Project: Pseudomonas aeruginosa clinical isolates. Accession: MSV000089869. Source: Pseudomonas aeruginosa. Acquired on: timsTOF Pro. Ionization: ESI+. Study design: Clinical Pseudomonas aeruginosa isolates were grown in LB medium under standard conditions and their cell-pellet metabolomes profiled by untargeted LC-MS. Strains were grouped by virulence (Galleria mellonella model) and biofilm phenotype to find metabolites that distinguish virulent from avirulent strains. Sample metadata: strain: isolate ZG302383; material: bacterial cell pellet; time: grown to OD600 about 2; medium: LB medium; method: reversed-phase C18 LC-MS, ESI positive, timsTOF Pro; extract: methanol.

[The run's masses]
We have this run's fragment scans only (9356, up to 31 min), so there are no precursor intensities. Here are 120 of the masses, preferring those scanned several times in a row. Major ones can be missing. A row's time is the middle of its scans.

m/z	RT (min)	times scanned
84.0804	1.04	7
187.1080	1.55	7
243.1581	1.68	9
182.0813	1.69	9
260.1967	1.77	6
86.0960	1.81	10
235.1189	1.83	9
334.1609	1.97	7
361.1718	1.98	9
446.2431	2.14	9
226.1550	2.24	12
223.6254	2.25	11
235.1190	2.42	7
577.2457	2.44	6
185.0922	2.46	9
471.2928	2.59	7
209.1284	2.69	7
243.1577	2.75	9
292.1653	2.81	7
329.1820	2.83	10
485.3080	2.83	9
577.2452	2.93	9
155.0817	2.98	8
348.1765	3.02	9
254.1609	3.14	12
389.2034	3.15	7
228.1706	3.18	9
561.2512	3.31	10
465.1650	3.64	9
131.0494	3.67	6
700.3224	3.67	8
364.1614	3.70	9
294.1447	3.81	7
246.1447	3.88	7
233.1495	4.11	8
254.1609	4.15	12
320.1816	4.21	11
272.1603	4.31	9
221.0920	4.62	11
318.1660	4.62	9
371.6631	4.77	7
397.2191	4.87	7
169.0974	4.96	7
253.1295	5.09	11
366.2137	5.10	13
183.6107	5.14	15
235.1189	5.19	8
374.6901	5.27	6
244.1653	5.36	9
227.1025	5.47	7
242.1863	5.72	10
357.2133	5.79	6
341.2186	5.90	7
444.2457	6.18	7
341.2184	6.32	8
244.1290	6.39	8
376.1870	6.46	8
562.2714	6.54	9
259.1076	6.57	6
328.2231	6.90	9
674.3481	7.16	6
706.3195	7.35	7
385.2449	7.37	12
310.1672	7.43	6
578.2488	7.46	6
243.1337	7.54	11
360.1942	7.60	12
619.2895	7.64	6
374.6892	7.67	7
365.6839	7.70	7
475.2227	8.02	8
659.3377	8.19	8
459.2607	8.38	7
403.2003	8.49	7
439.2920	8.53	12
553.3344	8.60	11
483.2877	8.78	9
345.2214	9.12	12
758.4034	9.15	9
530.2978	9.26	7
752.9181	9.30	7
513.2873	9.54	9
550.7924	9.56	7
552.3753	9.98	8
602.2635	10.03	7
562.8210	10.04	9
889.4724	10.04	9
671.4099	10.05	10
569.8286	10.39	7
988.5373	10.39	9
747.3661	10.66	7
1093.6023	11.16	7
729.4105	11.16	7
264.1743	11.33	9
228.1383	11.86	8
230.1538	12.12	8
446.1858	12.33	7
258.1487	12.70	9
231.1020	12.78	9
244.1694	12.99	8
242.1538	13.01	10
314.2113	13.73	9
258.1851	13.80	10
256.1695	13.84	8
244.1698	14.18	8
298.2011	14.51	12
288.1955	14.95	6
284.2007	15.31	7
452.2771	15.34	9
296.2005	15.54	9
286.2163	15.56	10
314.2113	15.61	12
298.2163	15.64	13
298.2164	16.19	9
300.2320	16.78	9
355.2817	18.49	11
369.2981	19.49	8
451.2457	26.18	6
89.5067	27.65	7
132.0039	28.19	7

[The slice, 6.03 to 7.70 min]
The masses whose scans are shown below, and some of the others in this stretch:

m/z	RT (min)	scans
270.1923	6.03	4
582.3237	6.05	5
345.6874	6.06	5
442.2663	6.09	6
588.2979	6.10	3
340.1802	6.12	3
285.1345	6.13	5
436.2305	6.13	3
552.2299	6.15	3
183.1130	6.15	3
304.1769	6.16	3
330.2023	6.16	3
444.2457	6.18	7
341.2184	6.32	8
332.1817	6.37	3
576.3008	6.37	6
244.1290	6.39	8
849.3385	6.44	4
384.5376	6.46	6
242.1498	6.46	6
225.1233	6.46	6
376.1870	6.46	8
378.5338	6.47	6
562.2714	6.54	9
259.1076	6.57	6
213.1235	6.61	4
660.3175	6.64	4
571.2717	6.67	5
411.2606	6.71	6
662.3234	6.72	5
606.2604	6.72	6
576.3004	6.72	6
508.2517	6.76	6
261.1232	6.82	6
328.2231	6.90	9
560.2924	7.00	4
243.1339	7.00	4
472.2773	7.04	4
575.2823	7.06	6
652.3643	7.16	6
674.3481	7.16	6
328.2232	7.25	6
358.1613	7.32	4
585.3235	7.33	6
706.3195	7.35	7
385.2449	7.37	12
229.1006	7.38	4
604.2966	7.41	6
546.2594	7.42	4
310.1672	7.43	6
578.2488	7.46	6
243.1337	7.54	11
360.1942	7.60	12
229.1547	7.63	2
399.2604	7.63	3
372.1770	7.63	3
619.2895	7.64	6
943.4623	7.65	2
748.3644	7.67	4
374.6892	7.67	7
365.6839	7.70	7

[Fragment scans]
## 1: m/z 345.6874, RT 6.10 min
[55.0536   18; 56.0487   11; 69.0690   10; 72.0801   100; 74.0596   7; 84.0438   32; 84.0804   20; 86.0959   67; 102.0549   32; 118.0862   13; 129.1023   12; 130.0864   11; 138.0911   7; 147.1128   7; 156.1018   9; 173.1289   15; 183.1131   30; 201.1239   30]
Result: Low-mass fragments fit 130.0864 C6H12NO2+, 129.1023 C6H13N2O+, 118.0862 C5H12NO2+, 102.0549 C4H8NO2+, 86.0959 C5H12N+, 84.0804 C5H10N+, 74.0596 C3H8NO+, 55.0536 C4H7+. Often a marker: 86.0959 (leucine or isoleucine immonium), 84.0804 (lysine or pipecolate immonium); isomers are possible.

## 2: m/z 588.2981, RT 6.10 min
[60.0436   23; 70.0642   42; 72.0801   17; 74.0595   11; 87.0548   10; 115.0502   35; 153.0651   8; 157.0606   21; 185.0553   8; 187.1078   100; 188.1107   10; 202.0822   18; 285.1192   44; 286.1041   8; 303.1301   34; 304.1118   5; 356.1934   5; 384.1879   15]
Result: Ion formula probably C24H42N7O10+. Confidence 0.59.
Fragment ions:
- 202.0822 = C7H12N3O4+
- 187.1078 = C8H15N2O3+
- 185.0553 = C7H9N2O4+
- 157.0606 = C6H9N2O3+
- 115.0502 = C4H7N2O2+
- 87.0548 = C3H7N2O+
- 74.0595 = C3H8NO+
- 72.0801 = C4H10N+
- 70.0642 = C4H8N+
- 60.0436 = C2H6NO+

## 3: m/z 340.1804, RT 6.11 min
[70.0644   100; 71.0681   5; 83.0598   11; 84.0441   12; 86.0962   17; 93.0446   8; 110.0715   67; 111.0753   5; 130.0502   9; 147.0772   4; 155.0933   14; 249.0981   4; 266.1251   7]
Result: Low-mass fragments fit 130.0502 C5H8NO3+, 110.0715 C5H8N3+, 93.0446 C5H5N2+, 86.0962 C5H12N+, 84.0441 C4H6NO+. Often a marker: 110.0715 (histidine immonium), 86.0962 (leucine or isoleucine immonium); isomers are possible.

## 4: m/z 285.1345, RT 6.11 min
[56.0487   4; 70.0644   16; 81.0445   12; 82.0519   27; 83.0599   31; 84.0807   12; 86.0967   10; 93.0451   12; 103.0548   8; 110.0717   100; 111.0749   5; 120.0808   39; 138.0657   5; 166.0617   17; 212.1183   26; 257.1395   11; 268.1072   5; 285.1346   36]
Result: [M+H]+ of C15H16N4O2; a weak lead is CYCLO(-HIS-PHE), O=C1NC(Cc2cnc[nH]2)C(=O)NC1Cc1ccccc1 or something close to it. Confidence 0.65. Class: Carboxylic acids and derivatives.
Fragment ions:
- 285.1346 = C15H17N4O2+ (precursor)
- 257.1395 = C14H17N4O+ loss of CO
- 212.1183 = C13H14N3+ loss of C2H3NO2
- 166.0617 = C7H8N3O2+
- 138.0657 = C6H8N3O+
- 120.0808 = C8H10N+
- 110.0717 = C5H8N3+
- 103.0548 = C8H7+
- 93.0451 = C5H5N2+
- 86.0967 = C5H12N+
- 84.0807 = C5H10N+
- 83.0599 = C4H7N2+
- 81.0445 = C4H5N2+
- 70.0644 = C4H8N+
- 56.0487 = C3H6N+

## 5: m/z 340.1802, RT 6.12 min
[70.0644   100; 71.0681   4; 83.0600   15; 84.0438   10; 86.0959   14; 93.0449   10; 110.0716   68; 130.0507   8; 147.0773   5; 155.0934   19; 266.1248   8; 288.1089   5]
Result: Low-mass fragments fit 130.0507 C5H8NO3+, 110.0716 C5H8N3+, 93.0449 C5H5N2+, 86.0959 C5H12N+, 84.0438 C4H6NO+, 83.0600 C4H7N2+. Often a marker: 110.0716 (histidine immonium); isomers are possible.

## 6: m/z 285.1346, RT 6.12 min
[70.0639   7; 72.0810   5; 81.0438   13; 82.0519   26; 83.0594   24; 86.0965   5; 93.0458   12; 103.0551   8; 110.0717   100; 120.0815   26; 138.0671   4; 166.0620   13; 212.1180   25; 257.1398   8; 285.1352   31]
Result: [M+H]+ of C15H16N4O2; a weak lead is CYCLO(-HIS-PHE), O=C1NC(Cc2cnc[nH]2)C(=O)NC1Cc1ccccc1 or something close to it. Confidence 0.69. Class: Carboxylic acids and derivatives.
Fragment ions:
- 285.1352 = C15H17N4O2+ (precursor)
- 257.1398 = C14H17N4O+ loss of CO
- 212.1180 = C13H14N3+ loss of C2H3NO2
- 166.0620 = C7H8N3O2+
- 138.0671 = C6H8N3O+
- 120.0815 = C8H10N+
- 110.0717 = C5H8N3+
- 103.0551 = C8H7+
- 93.0458 = C5H5N2+
- 86.0965 = C5H12N+
- 72.0810 = C4H10N+

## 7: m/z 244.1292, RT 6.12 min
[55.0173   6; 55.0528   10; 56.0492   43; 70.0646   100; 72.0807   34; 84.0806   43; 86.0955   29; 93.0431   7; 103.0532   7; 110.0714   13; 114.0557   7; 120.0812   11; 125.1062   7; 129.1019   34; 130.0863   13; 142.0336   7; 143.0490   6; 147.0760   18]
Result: [M+H]+ of C10H17N3O4; probably Pro-Gln, NC(=O)CCC(NC(=O)C1CCCN1)C(=O)O or a near isomer. Confidence 0.74. Class: Carboxylic acids and derivatives.
Possible structures for C10H17N3O4 [M+H]+ (probability):
- Pro-Gln, NC(=O)CCC(NC(=O)C1CCCN1)C(=O)O 0.29
- other 0.71
Fragment ions:
- 147.0760 = C5H11N2O3+ loss of C5H7NO
- 130.0863 = C6H12NO2+
- 129.1019 = C6H13N2O+
- 120.0812 = C8H10N+
- 114.0557 = C5H8NO2+
- 110.0714 = C5H8N3+
- 84.0806 = C5H10N+
- 72.0807 = C4H10N+
- 70.0646 = C4H8N+
- 56.0492 = C3H6N+
- 55.0173 = C3H3O+

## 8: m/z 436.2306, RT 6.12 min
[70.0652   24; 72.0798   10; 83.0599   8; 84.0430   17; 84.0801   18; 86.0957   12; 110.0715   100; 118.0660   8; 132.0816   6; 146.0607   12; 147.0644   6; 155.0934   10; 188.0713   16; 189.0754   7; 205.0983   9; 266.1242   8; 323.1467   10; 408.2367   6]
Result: Ion formula probably C19H30N7O5+. This scan alone may not settle the call. Confidence 0.68.
Fragment ions:
- 408.2367 = C18H30N7O4+ loss of CO
- 323.1467 = C13H19N6O4+
- 266.1242 = C11H16N5O3+
- 205.0983 = C11H13N2O2+
- 188.0713 = C11H10NO2+
- 155.0934 = C6H11N4O+
- 146.0607 = C9H8NO+
- 132.0816 = C9H10N+
- 118.0660 = C8H8N+
- 110.0715 = C5H8N3+
- 86.0957 = C5H12N+
- 84.0801 = C5H10N+
- 83.0599 = C4H7N2+
- 70.0652 = C4H8N+

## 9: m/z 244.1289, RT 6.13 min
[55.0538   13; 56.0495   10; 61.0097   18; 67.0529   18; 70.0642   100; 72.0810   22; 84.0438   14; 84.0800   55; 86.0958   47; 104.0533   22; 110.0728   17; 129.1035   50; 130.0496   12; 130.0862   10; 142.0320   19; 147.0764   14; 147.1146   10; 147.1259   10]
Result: Composition C10H18N3O4+; not identified further. This scan alone may not settle the call.

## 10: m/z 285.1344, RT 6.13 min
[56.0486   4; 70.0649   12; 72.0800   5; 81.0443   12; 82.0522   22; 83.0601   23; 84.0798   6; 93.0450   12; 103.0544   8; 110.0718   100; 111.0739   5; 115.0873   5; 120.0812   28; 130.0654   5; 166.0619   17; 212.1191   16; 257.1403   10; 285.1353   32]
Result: [M+H]+ of C15H16N4O2; a weak lead is CYCLO(-HIS-PHE), O=C1NC(Cc2cnc[nH]2)C(=O)NC1Cc1ccccc1 or something close to it. Confidence 0.65. Class: Carboxylic acids and derivatives.
Fragment ions:
- 285.1353 = C15H17N4O2+ (precursor)
- 257.1403 = C14H17N4O+ loss of CO
- 212.1191 = C13H14N3+ loss of C2H3NO2
- 166.0619 = C7H8N3O2+
- 130.0654 = C9H8N+
- 120.0812 = C8H10N+
- 115.0873 = C5H11N2O+
- 110.0718 = C5H8N3+
- 103.0544 = C8H7+
- 93.0450 = C5H5N2+
- 83.0601 = C4H7N2+
- 81.0443 = C4H5N2+
- 72.0800 = C4H10N+
- 70.0649 = C4H8N+

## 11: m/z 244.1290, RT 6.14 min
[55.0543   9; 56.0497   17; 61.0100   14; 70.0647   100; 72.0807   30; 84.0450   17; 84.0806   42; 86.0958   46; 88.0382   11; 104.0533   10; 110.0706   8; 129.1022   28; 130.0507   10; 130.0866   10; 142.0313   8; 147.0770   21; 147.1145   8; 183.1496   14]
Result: [M+H]+ of C10H17N3O4; probably Pro-Gln, NC(=O)CCC(NC(=O)C1CCCN1)C(=O)O or a near isomer. Confidence 0.77. Class: Carboxylic acids and derivatives.
Possible structures for C10H17N3O4 [M+H]+ (probability):
- Pro-Gln, NC(=O)CCC(NC(=O)C1CCCN1)C(=O)O 0.30
- other 0.70
Fragment ions:
- 147.0770 = C5H11N2O3+ loss of C5H7NO
- 130.0866 = C6H12NO2+
- 130.0507 = C5H8NO3+
- 129.1022 = C6H13N2O+
- 110.0706 = C5H8N3+
- 86.0958 = C5H12N+
- 84.0806 = C5H10N+
- 84.0450 = C4H6NO+
- 72.0807 = C4H10N+
- 70.0647 = C4H8N+
- 56.0497 = C3H6N+
- 55.0543 = C4H7+

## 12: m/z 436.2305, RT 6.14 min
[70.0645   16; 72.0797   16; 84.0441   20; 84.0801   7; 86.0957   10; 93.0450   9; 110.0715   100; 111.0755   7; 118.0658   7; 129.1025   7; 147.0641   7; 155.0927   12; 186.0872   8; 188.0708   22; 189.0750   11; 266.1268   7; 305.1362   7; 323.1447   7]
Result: Ion formula probably C19H30N7O5+. This scan alone may not settle the call. Confidence 0.69.
Fragment ions:
- 305.1362 = C13H17N6O3+
- 188.0708 = C11H10NO2+
- 186.0872 = C7H12N3O3+
- 155.0927 = C6H11N4O+
- 129.1025 = C6H13N2O+
- 118.0658 = C8H8N+
- 110.0715 = C5H8N3+
- 93.0450 = C5H5N2+
- 86.0957 = C5H12N+
- 84.0801 = C5H10N+
- 84.0441 = C4H6NO+
- 70.0645 = C4H8N+

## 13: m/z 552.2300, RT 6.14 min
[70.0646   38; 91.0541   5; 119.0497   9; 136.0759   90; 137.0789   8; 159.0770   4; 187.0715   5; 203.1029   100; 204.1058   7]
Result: [M+H]+ of C24H33N5O10; a weak lead is CC(NC(=O)C(N)CC(=O)O)C(=O)NC(Cc1ccc(O)cc1)C(=O)N1CCCC1C(=O)NC(CO)C(=O)O or something close to it. Confidence 0.52. Class: Polypeptides.
Possible structures for C24H33N5O10 [M+H]+ (probability):
- CC(NC(=O)C(N)CC(=O)O)C(=O)NC(Cc1ccc(O)cc1)C(=O)N1CCCC1C(=O)NC(CO)C(=O)O 0.24
- NCC(=O)NC(CCC(=O)O)C(=O)NC(Cc1ccc(O)cc1)C(=O)N1CCCC1C(=O)NC(CO)C(=O)O (in silico) 0.03
- other 0.73
Fragment ions:
- 203.1029 = C8H15N2O4+
- 187.0715 = C7H11N2O4+
- 159.0770 = C6H11N2O3+
- 136.0759 = C8H10NO+
- 119.0497 = C8H7O+
- 91.0541 = C7H7+
- 70.0646 = C4H8N+

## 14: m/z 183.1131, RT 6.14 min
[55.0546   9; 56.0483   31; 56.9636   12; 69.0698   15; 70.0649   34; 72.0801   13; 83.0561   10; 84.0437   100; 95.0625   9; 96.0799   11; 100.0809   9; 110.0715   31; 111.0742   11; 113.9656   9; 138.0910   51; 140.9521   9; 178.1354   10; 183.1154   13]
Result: Composition C9H15N2O2+; not identified further. This scan alone may not settle the call. Confidence 0.97.
Fragment ions:
- 138.0910 = C8H12NO+ loss of CH3NO
- 84.0437 = C4H6NO+ loss of C5H9NO
- 72.0801 = C4H10N+
- 70.0649 = C4H8N+
- 69.0698 = C5H9+
- 55.0546 = C4H7+

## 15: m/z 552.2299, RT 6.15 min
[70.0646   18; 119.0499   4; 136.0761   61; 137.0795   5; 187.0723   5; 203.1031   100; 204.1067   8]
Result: [M+H]+ of C24H33N5O10; a weak lead is CC(NC(=O)C(N)CC(=O)O)C(=O)NC(Cc1ccc(O)cc1)C(=O)N1CCCC1C(=O)NC(CO)C(=O)O or something close to it. Confidence 0.52. Class: Polypeptides.
Possible structures for C24H33N5O10 [M+H]+ (probability):
- CC(NC(=O)C(N)CC(=O)O)C(=O)NC(Cc1ccc(O)cc1)C(=O)N1CCCC1C(=O)NC(CO)C(=O)O 0.24
- NCC(=O)NC(CCC(=O)O)C(=O)NC(Cc1ccc(O)cc1)C(=O)N1CCCC1C(=O)NC(CO)C(=O)O (in silico) 0.03
- other 0.73
Fragment ions:
- 203.1031 = C8H15N2O4+
- 187.0723 = C7H11N2O4+
- 136.0761 = C8H10NO+
- 119.0499 = C8H7O+
- 70.0646 = C4H8N+

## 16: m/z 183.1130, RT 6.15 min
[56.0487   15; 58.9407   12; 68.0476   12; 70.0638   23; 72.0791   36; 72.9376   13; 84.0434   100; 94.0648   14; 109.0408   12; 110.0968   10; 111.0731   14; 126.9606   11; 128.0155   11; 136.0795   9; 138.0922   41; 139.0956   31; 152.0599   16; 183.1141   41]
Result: Composition C9H15N2O2+; not identified further. This scan alone may not settle the call.

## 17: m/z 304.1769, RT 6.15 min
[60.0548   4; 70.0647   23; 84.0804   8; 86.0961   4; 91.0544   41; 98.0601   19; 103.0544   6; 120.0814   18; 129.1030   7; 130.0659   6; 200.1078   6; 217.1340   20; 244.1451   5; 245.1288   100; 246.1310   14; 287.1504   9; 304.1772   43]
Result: [M+H]+ of C15H21N5O2; a weak lead is N=C(N)NCCCC1NC(=O)C(Cc2ccccc2)NC1=O or something close to it. Confidence 0.51. Class: Carboxylic acids and derivatives.
Fragment ions:
- 304.1772 = C15H22N5O2+ (precursor)
- 287.1504 = C15H19N4O2+ loss of NH3
- 245.1288 = C14H17N2O2+ loss of CH5N3
- 244.1451 = C14H18N3O+ loss of CH4N2O
- 217.1340 = C13H17N2O+ loss of C2H5N3O
- 200.1078 = C13H14NO+
- 130.0659 = C9H8N+
- 129.1030 = C6H13N2O+
- 120.0814 = C8H10N+
- 103.0544 = C8H7+
- 98.0601 = C5H8NO+
- 91.0544 = C7H7+
- 86.0961 = C5H12N+
- 84.0804 = C5H10N+
- 70.0647 = C4H8N+

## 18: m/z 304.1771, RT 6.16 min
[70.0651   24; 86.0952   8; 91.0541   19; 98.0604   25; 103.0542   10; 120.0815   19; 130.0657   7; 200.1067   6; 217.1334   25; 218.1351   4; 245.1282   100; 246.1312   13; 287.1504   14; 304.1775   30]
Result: [M+H]+ of C15H21N5O2; probably N=C(N)NCCCC1NC(=O)C(Cc2ccccc2)NC1=O or a near isomer. Confidence 0.73. Class: Carboxylic acids and derivatives.
Fragment ions:
- 304.1775 = C15H22N5O2+ (precursor)
- 287.1504 = C15H19N4O2+ loss of NH3
- 245.1282 = C14H17N2O2+ loss of CH5N3
- 217.1334 = C13H17N2O+ loss of C2H5N3O
- 200.1067 = C13H14NO+
- 130.0657 = C9H8N+
- 120.0815 = C8H10N+
- 103.0542 = C8H7+
- 98.0604 = C5H8NO+
- 91.0541 = C7H7+
- 70.0651 = C4H8N+

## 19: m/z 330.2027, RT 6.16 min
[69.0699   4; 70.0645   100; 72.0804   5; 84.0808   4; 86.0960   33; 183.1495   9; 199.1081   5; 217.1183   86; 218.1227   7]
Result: [M+H]+ of C15H27N3O5; a weak lead is Ile-Pro-Thr, CCC(C)C(N)C(=O)N1CCCC1C(=O)NC(C(=O)O)C(C)O or something close to it. Confidence 0.60. Class: Carboxylic acids and derivatives.
Fragment ions:
- 217.1183 = C9H17N2O4+
- 199.1081 = C9H15N2O3+
- 183.1495 = C10H19N2O+
- 86.0960 = C5H12N+
- 84.0808 = C5H10N+
- 72.0804 = C4H10N+
- 70.0645 = C4H8N+
- 69.0699 = C5H9+

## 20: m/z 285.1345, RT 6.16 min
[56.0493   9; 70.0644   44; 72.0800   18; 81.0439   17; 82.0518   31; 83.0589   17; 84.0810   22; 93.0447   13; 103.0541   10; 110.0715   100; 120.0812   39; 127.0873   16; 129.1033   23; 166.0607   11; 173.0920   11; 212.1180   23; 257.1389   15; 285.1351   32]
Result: [M+H]+ of C15H16N4O2; a weak lead is CYCLO(-HIS-PHE), O=C1NC(Cc2cnc[nH]2)C(=O)NC1Cc1ccccc1 or something close to it. Confidence 0.64. Class: Carboxylic acids and derivatives.
Fragment ions:
- 285.1351 = C15H17N4O2+ (precursor)
- 257.1389 = C14H17N4O+ loss of CO
- 212.1180 = C13H14N3+ loss of C2H3NO2
- 166.0607 = C7H8N3O2+
- 127.0873 = C6H11N2O+
- 120.0812 = C8H10N+
- 110.0715 = C5H8N3+
- 103.0541 = C8H7+
- 93.0447 = C5H5N2+
- 84.0810 = C5H10N+
- 81.0439 = C4H5N2+
- 72.0800 = C4H10N+
- 70.0644 = C4H8N+
- 56.0493 = C3H6N+

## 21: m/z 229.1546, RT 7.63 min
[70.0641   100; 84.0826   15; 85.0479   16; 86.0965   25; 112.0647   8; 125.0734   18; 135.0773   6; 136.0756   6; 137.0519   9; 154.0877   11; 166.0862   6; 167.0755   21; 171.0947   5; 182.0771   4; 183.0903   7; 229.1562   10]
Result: Ion formula probably C11H21N2O3+. May be an in-source fragment.

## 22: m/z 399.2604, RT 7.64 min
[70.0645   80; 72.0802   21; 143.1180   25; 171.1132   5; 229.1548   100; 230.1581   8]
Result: [M+H]+ of C19H34N4O5; a weak lead is CCC(C)C(NC(=O)C1CCCN1C(=O)C(NC(=O)C(C)N)C(C)C)C(=O)O or something close to it. Confidence 0.52.
Possible structures for C19H34N4O5 [M+H]+ (probability):
- CCC(C)C(NC(=O)C1CCCN1C(=O)C(NC(=O)C(C)N)C(C)C)C(=O)O 0.36
- CC(C)CC(NC(=O)C1CCCN1C(=O)C(NC(=O)C(C)N)C(C)C)C(=O)O (in silico) 0.03
- other 0.61
Fragment ions:
- 229.1548 = C11H21N2O3+
- 171.1132 = C8H15N2O2+
- 143.1180 = C7H15N2O+
- 72.0802 = C4H10N+
- 70.0645 = C4H8N+

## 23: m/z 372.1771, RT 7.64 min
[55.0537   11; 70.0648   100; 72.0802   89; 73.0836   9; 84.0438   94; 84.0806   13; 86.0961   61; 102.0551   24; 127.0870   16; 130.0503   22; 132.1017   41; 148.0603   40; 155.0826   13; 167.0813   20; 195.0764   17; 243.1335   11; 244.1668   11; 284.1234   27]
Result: Ion formula probably C16H26N3O7+. Confidence 0.51.
Fragment ions:
- 284.1234 = C12H18N3O5+ loss of C4H8O2
- 244.1668 = C11H22N3O3+
- 243.1335 = C11H19N2O4+
- 195.0764 = C9H11N2O3+
- 167.0813 = C8H11N2O2+
- 155.0826 = C7H11N2O2+
- 148.0603 = C5H10NO4+
- 132.1017 = C6H14NO2+
- 130.0503 = C5H8NO3+
- 127.0870 = C6H11N2O+
- 102.0551 = C4H8NO2+
- 86.0961 = C5H12N+
- 84.0806 = C5H10N+
- 84.0438 = C4H6NO+
- 72.0802 = C4H10N+
- 70.0648 = C4H8N+
- 55.0537 = C4H7+

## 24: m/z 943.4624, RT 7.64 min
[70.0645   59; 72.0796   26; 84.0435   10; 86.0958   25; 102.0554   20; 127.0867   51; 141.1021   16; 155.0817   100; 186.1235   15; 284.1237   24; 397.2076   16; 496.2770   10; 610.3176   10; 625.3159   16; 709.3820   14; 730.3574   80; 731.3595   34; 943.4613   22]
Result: Low-mass fragments fit 155.0817 C7H11N2O2+, 127.0867 C6H11N2O+, 102.0554 C4H8NO2+, 86.0958 C5H12N+. Often a marker: 86.0958 (leucine or isoleucine immonium); isomers are possible.

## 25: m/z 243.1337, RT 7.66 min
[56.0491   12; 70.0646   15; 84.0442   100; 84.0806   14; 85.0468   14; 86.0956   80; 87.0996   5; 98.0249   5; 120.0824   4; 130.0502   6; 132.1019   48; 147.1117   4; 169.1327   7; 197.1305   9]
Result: Ion formula probably C11H19N2O4+. May be an in-source fragment. Confidence 0.83.
Fragment ions:
- 132.1019 = C6H14NO2+
- 130.0502 = C5H8NO3+
- 86.0956 = C5H12N+
- 84.0806 = C5H10N+
- 84.0442 = C4H6NO+
- 70.0646 = C4H8N+
- 56.0491 = C3H6N+

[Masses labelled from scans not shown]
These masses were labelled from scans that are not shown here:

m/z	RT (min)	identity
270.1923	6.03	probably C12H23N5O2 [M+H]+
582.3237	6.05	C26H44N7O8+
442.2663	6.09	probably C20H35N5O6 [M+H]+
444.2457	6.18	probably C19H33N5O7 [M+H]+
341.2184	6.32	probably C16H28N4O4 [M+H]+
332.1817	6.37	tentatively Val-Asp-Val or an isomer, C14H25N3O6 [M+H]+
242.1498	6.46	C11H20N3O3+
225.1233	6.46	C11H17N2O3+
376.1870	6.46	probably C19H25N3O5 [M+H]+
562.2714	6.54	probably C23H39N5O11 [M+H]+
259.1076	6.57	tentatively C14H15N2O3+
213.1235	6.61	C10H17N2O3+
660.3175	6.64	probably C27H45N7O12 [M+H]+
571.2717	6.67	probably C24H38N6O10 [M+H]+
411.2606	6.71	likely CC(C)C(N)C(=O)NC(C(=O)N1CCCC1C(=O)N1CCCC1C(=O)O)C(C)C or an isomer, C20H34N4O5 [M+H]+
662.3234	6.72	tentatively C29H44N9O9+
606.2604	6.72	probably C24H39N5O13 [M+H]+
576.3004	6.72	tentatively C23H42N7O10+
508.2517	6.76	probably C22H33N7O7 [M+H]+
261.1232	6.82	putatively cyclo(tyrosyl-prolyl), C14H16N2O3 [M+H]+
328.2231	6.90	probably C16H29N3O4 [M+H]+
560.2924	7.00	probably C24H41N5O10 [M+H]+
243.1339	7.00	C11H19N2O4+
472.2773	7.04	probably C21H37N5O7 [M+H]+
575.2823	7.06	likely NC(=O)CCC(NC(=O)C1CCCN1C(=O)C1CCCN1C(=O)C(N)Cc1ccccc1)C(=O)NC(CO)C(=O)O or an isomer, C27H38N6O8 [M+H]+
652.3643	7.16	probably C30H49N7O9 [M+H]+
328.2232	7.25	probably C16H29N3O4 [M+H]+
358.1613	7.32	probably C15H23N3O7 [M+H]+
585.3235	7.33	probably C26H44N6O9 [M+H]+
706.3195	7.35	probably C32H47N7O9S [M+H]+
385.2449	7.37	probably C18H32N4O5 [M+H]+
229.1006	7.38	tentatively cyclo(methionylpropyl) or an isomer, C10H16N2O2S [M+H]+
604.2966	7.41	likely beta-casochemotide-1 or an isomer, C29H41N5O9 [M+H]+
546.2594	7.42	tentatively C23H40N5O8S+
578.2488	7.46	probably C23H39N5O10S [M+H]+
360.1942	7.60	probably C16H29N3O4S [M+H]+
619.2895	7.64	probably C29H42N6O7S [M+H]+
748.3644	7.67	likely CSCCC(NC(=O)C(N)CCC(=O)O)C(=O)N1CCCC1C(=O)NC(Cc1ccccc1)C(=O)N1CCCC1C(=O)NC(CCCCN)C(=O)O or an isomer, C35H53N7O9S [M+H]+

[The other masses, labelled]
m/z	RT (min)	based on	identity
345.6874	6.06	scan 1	unlabelled
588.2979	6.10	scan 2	tentatively C24H42N7O10+
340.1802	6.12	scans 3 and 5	unlabelled
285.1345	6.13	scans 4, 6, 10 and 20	tentatively CYCLO(-HIS-PHE) or an isomer, C15H16N4O2 [M+H]+
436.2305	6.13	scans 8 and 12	tentatively C19H30N7O5+
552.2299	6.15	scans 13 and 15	tentatively CC(NC(=O)C(N)CC(=O)O)C(=O)NC(Cc1ccc(O)cc1)C(=O)N1CCCC1C(=O)NC(CO)C(=O)O or an isomer, C24H33N5O10 [M+H]+
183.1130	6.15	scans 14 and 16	probably C9H15N2O2+
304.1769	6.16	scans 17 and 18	likely N=C(N)NCCCC1NC(=O)C(Cc2ccccc2)NC1=O or an isomer, C15H21N5O2 [M+H]+
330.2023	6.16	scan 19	tentatively Ile-Pro-Thr or an isomer, C15H27N3O5 [M+H]+
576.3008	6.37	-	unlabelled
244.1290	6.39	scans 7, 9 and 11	likely Pro-Gln or an isomer, C10H17N3O4 [M+H]+
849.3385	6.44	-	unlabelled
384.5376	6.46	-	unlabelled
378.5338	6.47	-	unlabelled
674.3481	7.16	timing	probably [M+Na]+ of the molecule that gives 652.3643 (C30H49N7O9)
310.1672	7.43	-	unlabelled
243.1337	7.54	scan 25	tentatively C11H19N2O4+
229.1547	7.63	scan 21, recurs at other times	tentatively C11H21N2O3+ (perhaps background, or a peak's tail)
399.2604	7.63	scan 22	tentatively CCC(C)C(NC(=O)C1CCCN1C(=O)C(NC(=O)C(C)N)C(C)C)C(=O)O or an isomer, C19H34N4O5 [M+H]+
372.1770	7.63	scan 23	tentatively C16H26N3O7+
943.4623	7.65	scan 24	unlabelled
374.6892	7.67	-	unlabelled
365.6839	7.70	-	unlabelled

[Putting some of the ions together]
- At 7.16 min, 2 masses probably come from one molecule, C30H49N7O9: 652.3643 [M+H]+ and 674.3481 [M+Na]+.